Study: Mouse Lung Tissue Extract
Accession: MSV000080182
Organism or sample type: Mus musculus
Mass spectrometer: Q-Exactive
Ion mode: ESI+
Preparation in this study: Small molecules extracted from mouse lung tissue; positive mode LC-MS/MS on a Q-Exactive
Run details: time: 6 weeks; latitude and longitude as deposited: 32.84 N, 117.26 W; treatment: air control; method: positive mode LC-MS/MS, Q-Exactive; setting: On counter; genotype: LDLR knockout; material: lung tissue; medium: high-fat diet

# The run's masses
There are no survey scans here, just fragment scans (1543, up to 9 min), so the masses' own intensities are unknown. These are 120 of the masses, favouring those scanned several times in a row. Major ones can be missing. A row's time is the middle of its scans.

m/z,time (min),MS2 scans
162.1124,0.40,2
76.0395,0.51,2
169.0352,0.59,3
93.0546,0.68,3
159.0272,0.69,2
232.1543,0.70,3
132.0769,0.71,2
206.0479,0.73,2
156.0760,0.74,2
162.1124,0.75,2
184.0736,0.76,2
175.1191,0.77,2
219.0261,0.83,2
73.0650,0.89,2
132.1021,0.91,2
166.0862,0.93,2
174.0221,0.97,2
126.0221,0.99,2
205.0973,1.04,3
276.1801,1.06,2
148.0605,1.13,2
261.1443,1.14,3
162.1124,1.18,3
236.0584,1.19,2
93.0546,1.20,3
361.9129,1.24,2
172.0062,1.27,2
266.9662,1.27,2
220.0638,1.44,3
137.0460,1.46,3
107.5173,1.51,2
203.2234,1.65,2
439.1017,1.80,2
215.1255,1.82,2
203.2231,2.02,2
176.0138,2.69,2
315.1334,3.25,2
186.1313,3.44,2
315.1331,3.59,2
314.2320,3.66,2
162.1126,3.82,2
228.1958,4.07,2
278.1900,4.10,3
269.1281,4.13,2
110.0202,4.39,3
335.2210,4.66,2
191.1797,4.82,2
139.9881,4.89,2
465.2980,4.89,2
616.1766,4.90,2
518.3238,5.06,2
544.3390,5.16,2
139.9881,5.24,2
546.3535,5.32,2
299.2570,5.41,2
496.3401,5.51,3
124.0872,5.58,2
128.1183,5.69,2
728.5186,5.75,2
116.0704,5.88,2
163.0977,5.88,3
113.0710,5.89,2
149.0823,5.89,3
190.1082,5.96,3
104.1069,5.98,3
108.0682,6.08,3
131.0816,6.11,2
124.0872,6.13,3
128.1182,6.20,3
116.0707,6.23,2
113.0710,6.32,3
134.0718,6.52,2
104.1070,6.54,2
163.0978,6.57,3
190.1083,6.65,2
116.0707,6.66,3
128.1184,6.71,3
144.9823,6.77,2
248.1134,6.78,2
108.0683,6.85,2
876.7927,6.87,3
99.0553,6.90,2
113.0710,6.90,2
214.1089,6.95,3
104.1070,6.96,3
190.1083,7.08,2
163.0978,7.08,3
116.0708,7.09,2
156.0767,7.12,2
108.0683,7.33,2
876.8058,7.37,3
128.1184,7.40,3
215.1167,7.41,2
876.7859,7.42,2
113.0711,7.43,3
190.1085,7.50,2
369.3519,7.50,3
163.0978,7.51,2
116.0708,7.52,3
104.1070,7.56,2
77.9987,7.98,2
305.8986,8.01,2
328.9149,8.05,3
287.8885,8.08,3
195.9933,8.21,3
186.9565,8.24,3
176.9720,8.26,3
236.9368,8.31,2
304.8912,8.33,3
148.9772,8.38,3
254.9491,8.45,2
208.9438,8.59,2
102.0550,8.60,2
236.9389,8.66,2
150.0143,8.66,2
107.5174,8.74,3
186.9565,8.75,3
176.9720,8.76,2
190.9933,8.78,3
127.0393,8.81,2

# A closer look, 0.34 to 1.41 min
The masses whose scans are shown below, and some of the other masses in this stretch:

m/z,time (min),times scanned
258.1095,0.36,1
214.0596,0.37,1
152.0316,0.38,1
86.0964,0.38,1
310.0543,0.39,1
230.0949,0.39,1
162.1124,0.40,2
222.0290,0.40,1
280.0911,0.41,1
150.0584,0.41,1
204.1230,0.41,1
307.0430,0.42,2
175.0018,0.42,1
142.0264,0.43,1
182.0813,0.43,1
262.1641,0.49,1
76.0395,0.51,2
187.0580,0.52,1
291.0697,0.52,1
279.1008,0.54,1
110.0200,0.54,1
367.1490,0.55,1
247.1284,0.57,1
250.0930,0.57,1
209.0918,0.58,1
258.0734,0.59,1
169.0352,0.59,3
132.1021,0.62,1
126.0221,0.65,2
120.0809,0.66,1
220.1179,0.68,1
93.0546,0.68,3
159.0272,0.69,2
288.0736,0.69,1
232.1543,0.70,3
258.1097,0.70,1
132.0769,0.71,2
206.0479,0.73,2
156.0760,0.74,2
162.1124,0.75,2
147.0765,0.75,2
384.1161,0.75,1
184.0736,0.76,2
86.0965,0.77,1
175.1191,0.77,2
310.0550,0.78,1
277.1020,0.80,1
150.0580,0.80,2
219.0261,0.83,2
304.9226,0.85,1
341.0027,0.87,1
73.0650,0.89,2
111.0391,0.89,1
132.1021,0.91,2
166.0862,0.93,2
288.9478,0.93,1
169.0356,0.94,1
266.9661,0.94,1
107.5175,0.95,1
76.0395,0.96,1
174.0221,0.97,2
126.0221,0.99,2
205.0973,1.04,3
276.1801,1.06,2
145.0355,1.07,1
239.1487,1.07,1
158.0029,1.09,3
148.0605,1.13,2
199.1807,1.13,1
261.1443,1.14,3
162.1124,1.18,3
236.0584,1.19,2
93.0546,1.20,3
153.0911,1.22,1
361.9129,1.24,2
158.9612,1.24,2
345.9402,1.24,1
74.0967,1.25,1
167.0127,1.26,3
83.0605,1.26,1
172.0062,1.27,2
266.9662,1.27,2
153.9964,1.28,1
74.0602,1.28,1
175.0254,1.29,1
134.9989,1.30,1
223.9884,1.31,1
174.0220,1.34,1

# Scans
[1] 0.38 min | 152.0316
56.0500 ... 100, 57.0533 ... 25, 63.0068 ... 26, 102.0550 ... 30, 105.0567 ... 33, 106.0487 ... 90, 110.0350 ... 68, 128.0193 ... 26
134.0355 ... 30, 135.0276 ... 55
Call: Ion formula probably C5H7NNaO3+. Some main peaks are unassigned, so the spectrum may be mixed.

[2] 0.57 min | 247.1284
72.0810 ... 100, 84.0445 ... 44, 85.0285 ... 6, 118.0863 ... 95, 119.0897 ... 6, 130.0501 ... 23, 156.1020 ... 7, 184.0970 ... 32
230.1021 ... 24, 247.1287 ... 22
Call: [M+H]+ of C10H18N2O5; best candidate, uncertain: gamma-glutamylvaline, CC(C)C(NC(=O)CCC(N)C(=O)O)C(=O)O. Likely class: Carboxylic acids and derivatives.
Possible structures for C10H18N2O5 [M+H]+ (probability):
- gamma-glutamylvaline, CC(C)C(NC(=O)CCC(N)C(=O)O)C(=O)O (70%)
- 2-amino-5-[[(1S)-1-carboxybutyl]amino]-5-oxopentanoic acid, CCCC(NC(=O)CCC(N)C(=O)O)C(=O)O (4%)
- other (26%)
Fragment ions:
- 247.1287 C10H19N2O5+ precursor
- 230.1021 C10H16NO5+ (NH3 lost)
- 184.0970 C9H14NO3+ (CH5NO2 lost)
- 156.1020 C8H14NO2+ (C2H5NO3 lost)
- 130.0501 C5H8NO3+ (C5H11NO2 lost)
- 118.0863 C5H12NO2+ (C5H7NO3 lost)
- 85.0285 C4H5O2+ (C6H14N2O3 lost)
- 84.0445 C4H6NO+ (C6H13NO4 lost)
- 72.0810 C4H10N+ (C6H9NO5 lost)

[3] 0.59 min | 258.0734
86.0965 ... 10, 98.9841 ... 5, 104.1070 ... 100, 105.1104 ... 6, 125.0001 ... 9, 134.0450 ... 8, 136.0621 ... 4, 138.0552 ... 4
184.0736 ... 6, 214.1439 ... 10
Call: [M+K]+ of C9H17NO5; best candidate, uncertain: pantothenic acid, CC(C)(CO)C(O)C(=O)NCCC(=O)O. This ion alone may not settle the call.
Fragment ions:
- 134.0450 C4H8NO4+ (C5H9KO lost)
- 125.0001 C4H6KO2+ (C5H11NO3 lost)
- 104.1070 C5H14NO+ (C4H3KO4 lost)
- 98.9841 C2H4KO2+ (C7H13NO3 lost)
- 86.0965 C5H12N+ (C4H5KO5 lost)

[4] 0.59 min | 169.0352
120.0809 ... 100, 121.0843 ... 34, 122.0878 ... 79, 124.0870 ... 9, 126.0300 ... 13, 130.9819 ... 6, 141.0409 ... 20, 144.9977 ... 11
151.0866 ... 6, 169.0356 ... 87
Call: Ion formula probably C5H5N4O3+. Some main peaks are unassigned, so the spectrum may be mixed.

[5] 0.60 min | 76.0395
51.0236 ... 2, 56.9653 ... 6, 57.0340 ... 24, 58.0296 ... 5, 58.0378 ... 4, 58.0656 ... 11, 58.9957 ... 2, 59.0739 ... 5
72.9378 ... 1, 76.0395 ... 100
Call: Ion formula C2H6NO2+; adduct and structure open.

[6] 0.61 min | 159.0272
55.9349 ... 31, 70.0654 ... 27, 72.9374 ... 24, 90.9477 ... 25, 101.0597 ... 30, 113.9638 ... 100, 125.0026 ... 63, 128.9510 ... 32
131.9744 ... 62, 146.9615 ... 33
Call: Reads as inorganic or metal-containing ion. This scan alone may not settle the call.

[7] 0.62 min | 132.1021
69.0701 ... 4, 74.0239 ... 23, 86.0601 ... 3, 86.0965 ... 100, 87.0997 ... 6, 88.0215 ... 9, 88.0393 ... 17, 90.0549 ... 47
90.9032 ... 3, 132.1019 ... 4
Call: Tentatively Leucine, CC(C)CC(N)C(=O)O or a related isomer (C6H13NO2, [M+H]+). Likely class: Carboxylic acids and derivatives.
Fragment ions:
- 132.1019 C6H14NO2+ precursor
- 90.0549 C3H8NO2+ (C3H6 lost)
- 88.0393 C3H6NO2+ (C3H8 lost)
- 86.0965 C5H12N+ (CH2O2 lost)
- 74.0239 C2H4NO2+ (C4H10 lost)

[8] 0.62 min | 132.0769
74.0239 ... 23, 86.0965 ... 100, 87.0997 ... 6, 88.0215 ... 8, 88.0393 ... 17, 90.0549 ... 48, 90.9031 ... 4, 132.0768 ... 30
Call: Ion formula C4H10N3O2+; adduct and structure open.

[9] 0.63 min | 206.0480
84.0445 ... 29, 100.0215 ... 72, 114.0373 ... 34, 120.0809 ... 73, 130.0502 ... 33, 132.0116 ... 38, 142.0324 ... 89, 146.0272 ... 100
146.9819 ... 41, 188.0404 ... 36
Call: Ion C7H12NO4S+, likely [M+H]+ of C7H11NO4S; structure open. Likely class: Carboxylic acids and derivatives.
Possible structures for C7H11NO4S [M+H]+ (probability):
- CC(C(=O)O)C1NC(C(=O)O)CS1 (in silico) (7%)
- O=C(O)CCC1NC(C(=O)O)CS1 (in silico) (7%)
- other (86%)
Fragment ions:
- 146.0272 C5H8NO2S+ (C2H4O2 lost)
- 142.0324 C6H8NOS+ (CH2O2 + H2O lost)
- 132.0116 C4H6NO2S+ (C3H6O2 lost)
- 130.0502 C5H8NO3+ (C2H4OS lost)
- 114.0373 C5H8NS+ (C2H4O4 lost)
- 100.0215 C4H6NS+ (C3H6O4 lost)
- 84.0445 C4H6NO+ (C3H6O3S lost)

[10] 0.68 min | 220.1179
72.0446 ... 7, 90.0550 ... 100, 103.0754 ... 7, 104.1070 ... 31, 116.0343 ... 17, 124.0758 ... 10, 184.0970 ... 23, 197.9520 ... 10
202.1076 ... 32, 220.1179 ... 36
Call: C9H17NO5, seen as [M+H]+. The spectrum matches pantothenic acid, C(CC(=O)O)NC(=O)C(O)C(C)(C)CO (MSI level 2). Compound class: Organic oxygen compounds / Organooxygen compounds.
Fragment ions:
- 220.1179 C9H18NO5+ precursor
- 202.1076 C9H16NO4+ (H2O lost)
- 184.0970 C9H14NO3+ (2 H2O lost)
- 124.0758 C7H10NO+
- 116.0343 C4H6NO3+ from *C(=O)NCCC(=O)O
- 103.0754 C5H11O2+ from *C(O)C(C)(C)CO
- 90.0550 C3H8NO2+ (C6H10O3 lost)
- 72.0446 C3H6NO+ (C6H12O4 lost)

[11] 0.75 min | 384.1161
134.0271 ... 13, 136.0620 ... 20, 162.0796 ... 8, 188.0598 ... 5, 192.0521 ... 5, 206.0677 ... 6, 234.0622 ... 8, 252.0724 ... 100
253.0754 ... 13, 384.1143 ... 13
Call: Neutral formula C14H17N5O8 ([M+H]+); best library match S-N6-succinyladenosine, SMILES O=C(O)CC(Nc1ncnc2c1ncn2C1OC(CO)C(O)C1O)C(=O)O. (Nucleosides, nucleotides, and analogues > Purine nucleosides).
Fragment ions:
- 384.1143 C14H18N5O8+ precursor
- 252.0724 C9H10N5O4+ from *n1cnc2c(NC(CC(=O)O)C(=O)O)ncnc21
- 206.0677 C8H8N5O2+ (C6H10O6 lost)
- 192.0521 C7H6N5O2+ (C7H12O6 lost)
- 136.0620 C5H6N5+ protonated adenine

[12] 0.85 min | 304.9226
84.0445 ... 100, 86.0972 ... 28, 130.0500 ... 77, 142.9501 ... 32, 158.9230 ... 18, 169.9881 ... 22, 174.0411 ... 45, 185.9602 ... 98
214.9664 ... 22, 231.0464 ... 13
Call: Ion formula probably C6H7Cl2N2O4S2+.

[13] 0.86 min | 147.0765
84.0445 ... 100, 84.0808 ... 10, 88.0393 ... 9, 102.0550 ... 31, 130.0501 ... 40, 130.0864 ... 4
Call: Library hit: Glutamine; C5H10N2O3; [M+H]+; N=C(O)CCC(N)C(=O)O. Class: Organic acids and derivatives / Carboxylic acids and derivatives.
Fragment ions:
- 130.0501 C5H8NO3+ (NH3 lost)
- 102.0550 C4H8NO2+ (CH3NO lost)
- 84.0445 C4H6NO+ (CH5NO2 lost)

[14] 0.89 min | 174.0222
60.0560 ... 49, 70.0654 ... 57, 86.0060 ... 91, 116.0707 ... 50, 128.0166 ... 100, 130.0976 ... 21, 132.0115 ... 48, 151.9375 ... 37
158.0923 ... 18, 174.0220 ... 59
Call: Ion formula C6H8NO3S+; adduct and structure open.
Possible structures for C6H7NO3S [M+H]+ (probability):
- 7-oxo-4-thia-1-azabicyclo[3.2.0]heptane-2-carboxylic acid, O=C(O)C1CSC2CC(=O)N21 (15%)
- CC(=O)C1=NC(C(=O)O)CS1 (in silico) (15%)
- 7-oxo-4-thia-1-azabicyclo[3.2.0]heptane-3-carboxylic acid, O=C(O)C1CN2C(=O)CC2S1 (8%)
- other (62%)
Fragment ions:
- 174.0220 C6H8NO3S+ precursor
- 132.0115 C4H6NO2S+ (C2H2O lost)
- 128.0166 C5H6NOS+ (CH2O2 lost)
- 86.0060 C3H4NS+ (C3H4O3 lost)
- 70.0654 C4H8N+ (C2O3S lost)

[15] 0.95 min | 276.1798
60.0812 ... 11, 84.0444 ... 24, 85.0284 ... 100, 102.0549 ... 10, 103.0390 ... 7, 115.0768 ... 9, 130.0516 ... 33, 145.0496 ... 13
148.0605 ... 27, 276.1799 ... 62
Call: Level 3: CAR 6:0;O | C13H25NO5 | [M+H]+.
Fragment ions:
- 276.1799 C13H26NO5+ precursor
- 148.0605 C5H10NO4+ (C8H16O lost)
- 145.0496 C6H9O4+ (C7H17NO lost)
- 103.0390 C4H7O3+ (C9H19NO2 lost)
- 102.0549 C4H8NO2+ (C9H18O3 lost)
- 85.0284 C4H5O2+ (C9H21NO3 lost)
- 84.0444 C4H6NO+ (C9H20O4 lost)
- 60.0812 C3H10N+

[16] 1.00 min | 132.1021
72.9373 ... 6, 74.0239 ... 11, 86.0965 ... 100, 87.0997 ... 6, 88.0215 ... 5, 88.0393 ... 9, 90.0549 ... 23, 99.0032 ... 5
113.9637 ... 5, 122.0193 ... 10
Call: Ion C6H14NO2+, likely [M+H]+ of C6H13NO2; structure open. Likely class: Carboxylic acids and derivatives.
Possible structures for C6H13NO2 [M+H]+ (probability):
- Leucine, CC(C)CC(N)C(=O)O (29%)
- Isoleucine, CCC(C)C(N)C(=O)O (13%)
- Norleucine, CCCCC(N)C(=O)O (3%)
- other (55%)
Fragment ions:
- 90.0549 C3H8NO2+ (C3H6 lost)
- 88.0393 C3H6NO2+ (C3H8 lost)
- 86.0965 C5H12N+ (CH2O2 lost)
- 74.0239 C2H4NO2+ (C4H10 lost)

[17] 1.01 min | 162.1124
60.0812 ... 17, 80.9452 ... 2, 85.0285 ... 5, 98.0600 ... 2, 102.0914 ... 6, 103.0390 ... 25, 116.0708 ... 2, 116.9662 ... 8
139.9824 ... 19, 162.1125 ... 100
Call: Ion formula C7H16NO3+; adduct and structure open.
Fragment ions:
- 162.1125 C7H16NO3+ precursor
- 116.0708 C5H10NO2+ (C2H6O lost)
- 103.0390 C4H7O3+ (C3H9N lost)
- 102.0914 C5H12NO+ (C2H4O2 lost)
- 98.0600 C5H8NO+
- 85.0285 C4H5O2+
- 60.0812 C3H10N+ (C4H6O3 lost)

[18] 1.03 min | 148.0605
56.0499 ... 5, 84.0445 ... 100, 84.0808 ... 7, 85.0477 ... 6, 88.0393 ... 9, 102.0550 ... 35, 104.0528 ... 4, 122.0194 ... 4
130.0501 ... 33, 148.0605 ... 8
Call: glutamic acid, C5H9NO4, [M+H]+, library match (level 2). SMILES NC(CCC(=O)O)C(=O)O. Class: Carboxylic acids and derivatives.
Fragment ions:
- 148.0605 C5H10NO4+ precursor
- 130.0501 C5H8NO3+ (H2O lost)
- 102.0550 C4H8NO2+ (CH2O2 lost)
- 84.0445 C4H6NO+ (CH2O2 + H2O lost)
- 56.0499 C3H6N+ (C2H4O4 lost)

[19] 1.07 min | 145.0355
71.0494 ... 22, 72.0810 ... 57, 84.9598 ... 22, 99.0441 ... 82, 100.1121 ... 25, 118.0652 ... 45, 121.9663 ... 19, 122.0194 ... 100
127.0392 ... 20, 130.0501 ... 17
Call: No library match. No formula scored well.

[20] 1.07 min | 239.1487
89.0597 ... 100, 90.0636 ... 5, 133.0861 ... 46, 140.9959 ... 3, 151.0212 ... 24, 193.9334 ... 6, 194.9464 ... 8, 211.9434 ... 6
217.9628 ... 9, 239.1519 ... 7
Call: Likely pentaethylene glycol, OCCOCCOCCOCCOCCO (C10H22O6, [M+H]+). Likely class: Organooxygen compounds.
Possible structures for C10H22O6 [M+H]+ (probability):
- pentaethylene glycol, OCCOCCOCCOCCOCCO (74%)
- other (26%)
Fragment ions:
- 239.1519 C10H23O6+ precursor
- 133.0861 C6H13O3+ from *CCOCCOCCO
- 89.0597 C4H9O2+ from *CCOCCO

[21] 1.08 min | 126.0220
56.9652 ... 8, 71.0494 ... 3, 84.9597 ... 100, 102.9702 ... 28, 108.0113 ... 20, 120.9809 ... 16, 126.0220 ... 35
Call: Ion formula C2H8NO3S+; adduct and structure open. Some main peaks are unassigned, so the spectrum may be mixed.

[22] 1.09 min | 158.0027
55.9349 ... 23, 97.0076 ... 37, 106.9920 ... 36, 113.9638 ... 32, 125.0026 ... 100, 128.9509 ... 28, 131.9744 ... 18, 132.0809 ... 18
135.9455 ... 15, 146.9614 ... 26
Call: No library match. No formula scored well.

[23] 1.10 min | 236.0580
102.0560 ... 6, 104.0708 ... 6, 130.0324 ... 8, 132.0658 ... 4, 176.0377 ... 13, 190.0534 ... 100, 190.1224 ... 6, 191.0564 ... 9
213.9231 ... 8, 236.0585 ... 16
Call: Ion C8H14NO5S+, likely [M+H]+ of C8H13NO5S; structure open. Likely class: Carboxylic acids and derivatives.
Fragment ions:
- 236.0585 C8H14NO5S+ precursor
- 190.0534 C7H12NO3S+ (CH2O2 lost)
- 176.0377 C6H10NO3S+ (C2H4O2 lost)
- 132.0658 C5H10NO3+ (C3H4O2S lost)
- 130.0324 C5H8NOS+ (C3H6O4 lost)
- 104.0708 C4H10NO2+ (C4H4O3S lost)
- 102.0560 C4H8NO2+ (C4H6O3S lost)

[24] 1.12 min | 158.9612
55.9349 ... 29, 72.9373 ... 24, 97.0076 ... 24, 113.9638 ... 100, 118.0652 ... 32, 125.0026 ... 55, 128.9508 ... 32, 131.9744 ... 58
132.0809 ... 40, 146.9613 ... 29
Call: Reads as inorganic or metal-containing ion.

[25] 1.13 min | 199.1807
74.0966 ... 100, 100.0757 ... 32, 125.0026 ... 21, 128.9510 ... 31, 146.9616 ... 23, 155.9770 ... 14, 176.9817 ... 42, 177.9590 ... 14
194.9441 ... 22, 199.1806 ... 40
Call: Ion C11H23N2O+, likely [M+H]+ of C11H22N2O; structure open. Some main peaks are unassigned, so the spectrum may be mixed.

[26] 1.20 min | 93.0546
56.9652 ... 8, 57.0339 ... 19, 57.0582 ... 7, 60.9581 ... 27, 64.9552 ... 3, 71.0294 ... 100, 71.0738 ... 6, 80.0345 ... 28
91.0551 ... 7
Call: Ion formula C3H9O3+; adduct and structure open. Some main peaks are unassigned, so the spectrum may be mixed.

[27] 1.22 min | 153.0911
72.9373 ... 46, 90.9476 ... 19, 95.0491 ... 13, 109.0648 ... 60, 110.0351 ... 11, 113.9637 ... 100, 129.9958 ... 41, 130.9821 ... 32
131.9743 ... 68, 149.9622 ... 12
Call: Ion formula C9H13O2+; adduct and structure open. This scan alone may not settle the call. Some main peaks are unassigned, so the spectrum may be mixed.

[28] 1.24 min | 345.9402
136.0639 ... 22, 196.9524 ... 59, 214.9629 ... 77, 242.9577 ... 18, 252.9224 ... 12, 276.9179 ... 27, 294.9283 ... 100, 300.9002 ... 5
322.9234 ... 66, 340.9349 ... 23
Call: Reads as inorganic or metal-containing ion.

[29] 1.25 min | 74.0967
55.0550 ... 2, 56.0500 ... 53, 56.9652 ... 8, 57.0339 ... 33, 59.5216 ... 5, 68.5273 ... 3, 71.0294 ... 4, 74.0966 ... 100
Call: Ion formula probably C4H12N+.

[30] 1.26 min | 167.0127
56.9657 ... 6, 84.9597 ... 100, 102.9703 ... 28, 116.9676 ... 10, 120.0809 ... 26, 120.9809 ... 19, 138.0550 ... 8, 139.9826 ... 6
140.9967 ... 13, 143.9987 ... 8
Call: Reads as inorganic or metal-containing ion.

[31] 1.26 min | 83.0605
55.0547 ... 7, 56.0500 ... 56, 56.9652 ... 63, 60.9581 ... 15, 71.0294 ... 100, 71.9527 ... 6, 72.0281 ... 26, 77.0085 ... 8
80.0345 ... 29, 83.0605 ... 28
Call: Ion formula probably C4H7N2+. The call may need more than this one scan. Some main peaks are unassigned, so the spectrum may be mixed.

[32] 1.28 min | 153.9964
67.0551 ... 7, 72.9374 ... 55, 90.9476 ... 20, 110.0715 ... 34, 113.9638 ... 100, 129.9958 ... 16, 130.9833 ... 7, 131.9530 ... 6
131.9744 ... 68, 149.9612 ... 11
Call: Reads as inorganic or metal-containing ion.

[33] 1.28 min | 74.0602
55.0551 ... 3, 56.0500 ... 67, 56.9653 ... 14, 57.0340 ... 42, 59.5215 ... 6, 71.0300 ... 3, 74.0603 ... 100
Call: Ion C3H8NO+, likely [M+H]+ of C3H7NO; structure open.
Possible structures for C3H7NO [M+H]+ (probability):
- Aminoacetone, CC(=O)CN (26%)
- Propanamide, CCC(N)=O (4%)
- 3-Aminopropanal, NCCC=O (3%)
- other (67%)
Fragment ions:
- 74.0603 C3H8NO+ precursor
- 57.0340 C3H5O+ (NH3 lost)
- 56.0500 C3H6N+ (H2O lost)

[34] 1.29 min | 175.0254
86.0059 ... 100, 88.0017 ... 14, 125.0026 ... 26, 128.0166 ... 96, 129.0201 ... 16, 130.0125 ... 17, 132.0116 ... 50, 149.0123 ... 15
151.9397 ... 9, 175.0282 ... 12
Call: Ion C6H8NO3S+, likely [M+H]+ of C6H7NO3S; structure open. The selected precursor is its M+1 isotope peak.

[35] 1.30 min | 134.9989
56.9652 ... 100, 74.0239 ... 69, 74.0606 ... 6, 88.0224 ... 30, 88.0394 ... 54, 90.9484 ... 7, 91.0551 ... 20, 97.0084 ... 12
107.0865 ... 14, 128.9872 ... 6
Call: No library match. No formula scored well. Fragments with one fitting formula: 74.0239 C2H4NO2+.

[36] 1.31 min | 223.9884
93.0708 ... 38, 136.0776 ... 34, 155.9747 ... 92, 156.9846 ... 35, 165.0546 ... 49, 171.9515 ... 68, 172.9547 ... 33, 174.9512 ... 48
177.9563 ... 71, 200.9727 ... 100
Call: Reads as inorganic or metal-containing ion. This scan alone may not settle the call.

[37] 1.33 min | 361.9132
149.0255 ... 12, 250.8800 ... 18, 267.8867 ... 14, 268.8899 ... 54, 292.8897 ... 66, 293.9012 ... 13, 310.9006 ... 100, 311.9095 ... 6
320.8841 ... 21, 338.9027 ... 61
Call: Reads as inorganic or metal-containing ion.

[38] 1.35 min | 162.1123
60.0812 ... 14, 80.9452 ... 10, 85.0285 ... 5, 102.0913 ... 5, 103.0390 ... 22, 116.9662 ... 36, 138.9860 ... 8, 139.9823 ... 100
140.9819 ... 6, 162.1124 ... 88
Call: Ion formula C7H16NO3+; adduct and structure open. Some main peaks are unassigned, so the spectrum may be mixed.

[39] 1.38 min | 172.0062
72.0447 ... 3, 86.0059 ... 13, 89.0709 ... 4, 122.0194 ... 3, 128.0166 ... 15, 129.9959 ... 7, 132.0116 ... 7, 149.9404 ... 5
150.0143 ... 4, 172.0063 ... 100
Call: Ion C6H6NO3S+, likely [M+H]+ of C6H5NO3S; structure open.
Possible structures for C6H5NO3S [M+H]+ (probability):
- 2-acetyl-1,3-thiazole-5-carboxylic acid, CC(=O)c1ncc(C(=O)O)s1 (30%)
- other (70%)
Fragment ions:
- 172.0063 C6H6NO3S+ precursor
- 129.9959 C4H4NO2S+ (C2H2O lost)
- 128.0166 C5H6NOS+ (CO2 lost)
- 86.0059 C3H4NS+ (C3H2O3 lost)
- 72.0447 C3H6NO+ (C3O2S lost)

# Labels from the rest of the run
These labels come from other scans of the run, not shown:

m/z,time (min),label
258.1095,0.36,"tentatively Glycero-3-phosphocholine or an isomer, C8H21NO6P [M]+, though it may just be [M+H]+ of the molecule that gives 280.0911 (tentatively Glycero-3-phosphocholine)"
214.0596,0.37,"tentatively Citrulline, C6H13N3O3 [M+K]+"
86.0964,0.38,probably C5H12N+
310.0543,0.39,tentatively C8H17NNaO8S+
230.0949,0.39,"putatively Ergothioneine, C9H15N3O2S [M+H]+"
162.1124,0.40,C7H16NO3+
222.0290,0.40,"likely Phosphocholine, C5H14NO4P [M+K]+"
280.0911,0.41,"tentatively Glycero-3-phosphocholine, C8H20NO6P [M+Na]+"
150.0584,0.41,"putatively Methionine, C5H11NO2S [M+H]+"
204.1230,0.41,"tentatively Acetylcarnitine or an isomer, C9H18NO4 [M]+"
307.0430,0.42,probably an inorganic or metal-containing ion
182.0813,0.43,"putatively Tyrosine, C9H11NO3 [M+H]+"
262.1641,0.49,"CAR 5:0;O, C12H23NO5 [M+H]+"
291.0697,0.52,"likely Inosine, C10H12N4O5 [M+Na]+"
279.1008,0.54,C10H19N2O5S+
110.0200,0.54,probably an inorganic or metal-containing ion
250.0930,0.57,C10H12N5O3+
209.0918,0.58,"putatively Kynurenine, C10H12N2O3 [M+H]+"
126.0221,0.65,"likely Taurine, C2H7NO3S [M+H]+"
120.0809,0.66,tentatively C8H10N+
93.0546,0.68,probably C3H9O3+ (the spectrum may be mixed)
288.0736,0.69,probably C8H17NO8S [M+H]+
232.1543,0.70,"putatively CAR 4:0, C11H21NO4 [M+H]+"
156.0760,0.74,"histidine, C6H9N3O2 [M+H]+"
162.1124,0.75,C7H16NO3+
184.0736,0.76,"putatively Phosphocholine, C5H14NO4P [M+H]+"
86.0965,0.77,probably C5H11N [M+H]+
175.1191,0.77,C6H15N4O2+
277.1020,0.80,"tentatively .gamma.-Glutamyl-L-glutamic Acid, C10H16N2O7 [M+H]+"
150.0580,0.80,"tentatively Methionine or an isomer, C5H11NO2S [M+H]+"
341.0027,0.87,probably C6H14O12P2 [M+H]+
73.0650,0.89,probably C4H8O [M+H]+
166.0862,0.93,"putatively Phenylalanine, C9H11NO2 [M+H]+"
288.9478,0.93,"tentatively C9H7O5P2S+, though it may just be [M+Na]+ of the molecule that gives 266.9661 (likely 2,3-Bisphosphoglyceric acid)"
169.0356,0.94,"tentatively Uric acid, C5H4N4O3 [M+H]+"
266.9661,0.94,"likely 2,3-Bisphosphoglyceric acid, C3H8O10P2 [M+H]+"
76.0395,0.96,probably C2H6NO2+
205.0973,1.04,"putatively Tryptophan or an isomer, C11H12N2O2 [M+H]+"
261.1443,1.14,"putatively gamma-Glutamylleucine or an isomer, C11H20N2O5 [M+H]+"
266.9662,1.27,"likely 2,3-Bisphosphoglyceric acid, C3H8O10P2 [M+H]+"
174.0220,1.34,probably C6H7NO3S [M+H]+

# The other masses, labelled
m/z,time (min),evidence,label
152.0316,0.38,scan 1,tentatively C5H7NNaO3+ (the spectrum may be mixed)
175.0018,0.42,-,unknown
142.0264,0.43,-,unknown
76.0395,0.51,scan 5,probably C2H6NO2+
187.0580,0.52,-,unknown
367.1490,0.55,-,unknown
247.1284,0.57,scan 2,"tentatively gamma-glutamylvaline, C10H18N2O5 [M+H]+"
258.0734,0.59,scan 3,"tentatively pantothenic acid, C9H17NO5 [M+K]+"
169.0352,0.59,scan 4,tentatively C5H5N4O3+ (the spectrum may be mixed)
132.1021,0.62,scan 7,"tentatively Leucine or an isomer, C6H13NO2 [M+H]+"
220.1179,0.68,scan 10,"putatively pantothenic acid, C9H17NO5 [M+H]+"
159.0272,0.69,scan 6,probably an inorganic or metal-containing ion
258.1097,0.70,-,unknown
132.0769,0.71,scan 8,probably C4H10N3O2+
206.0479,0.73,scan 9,probably C7H11NO4S [M+H]+
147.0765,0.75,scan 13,"putatively Glutamine, C5H10N2O3 [M+H]+"
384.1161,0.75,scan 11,"putatively S-N6-succinyladenosine, C14H17N5O8 [M+H]+"
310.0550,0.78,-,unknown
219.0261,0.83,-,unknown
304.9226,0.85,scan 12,tentatively C6H7Cl2N2O4S2+
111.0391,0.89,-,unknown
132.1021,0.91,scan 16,probably C6H13NO2 [M+H]+
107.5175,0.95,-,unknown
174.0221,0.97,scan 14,C6H8NO3S+
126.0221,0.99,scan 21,probably C2H8NO3S+ (the spectrum may be mixed)
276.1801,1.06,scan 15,"CAR 6:0;O, C13H25NO5 [M+H]+"
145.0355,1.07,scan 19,unknown
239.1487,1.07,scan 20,"likely pentaethylene glycol, C10H22O6 [M+H]+, usually a lab contaminant"
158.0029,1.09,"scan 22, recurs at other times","unknown (perhaps background, or a peak's tail)"
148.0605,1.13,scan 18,"putatively glutamic acid, C5H9NO4 [M+H]+"
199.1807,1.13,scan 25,probably C11H22N2O [M+H]+ (the spectrum may be mixed)
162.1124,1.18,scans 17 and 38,C7H16NO3+
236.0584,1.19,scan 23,probably C8H13NO5S [M+H]+
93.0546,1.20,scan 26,probably C3H9O3+ (the spectrum may be mixed)
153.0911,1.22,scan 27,probably C9H13O2+ (the spectrum may be mixed)
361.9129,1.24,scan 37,probably an inorganic or metal-containing ion
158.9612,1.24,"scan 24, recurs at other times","probably an inorganic or metal-containing ion (perhaps background, or a peak's tail)"
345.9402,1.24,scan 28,probably an inorganic or metal-containing ion
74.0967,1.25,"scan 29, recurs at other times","tentatively C4H12N+ (perhaps background, or a peak's tail)"
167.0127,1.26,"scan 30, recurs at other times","probably an inorganic or metal-containing ion (perhaps background, or a peak's tail)"
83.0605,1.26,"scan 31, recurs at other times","tentatively C4H7N2+ (the spectrum may be mixed) (perhaps background, or a peak's tail)"
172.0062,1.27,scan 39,probably C6H5NO3S [M+H]+
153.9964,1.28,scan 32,probably an inorganic or metal-containing ion
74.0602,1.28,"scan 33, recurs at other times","probably C3H7NO [M+H]+ (perhaps background, or a peak's tail)"
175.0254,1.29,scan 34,perhaps an isotope peak of C6H8NO3S+
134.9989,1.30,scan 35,unknown
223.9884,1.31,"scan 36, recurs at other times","probably an inorganic or metal-containing ion (perhaps background, or a peak's tail)"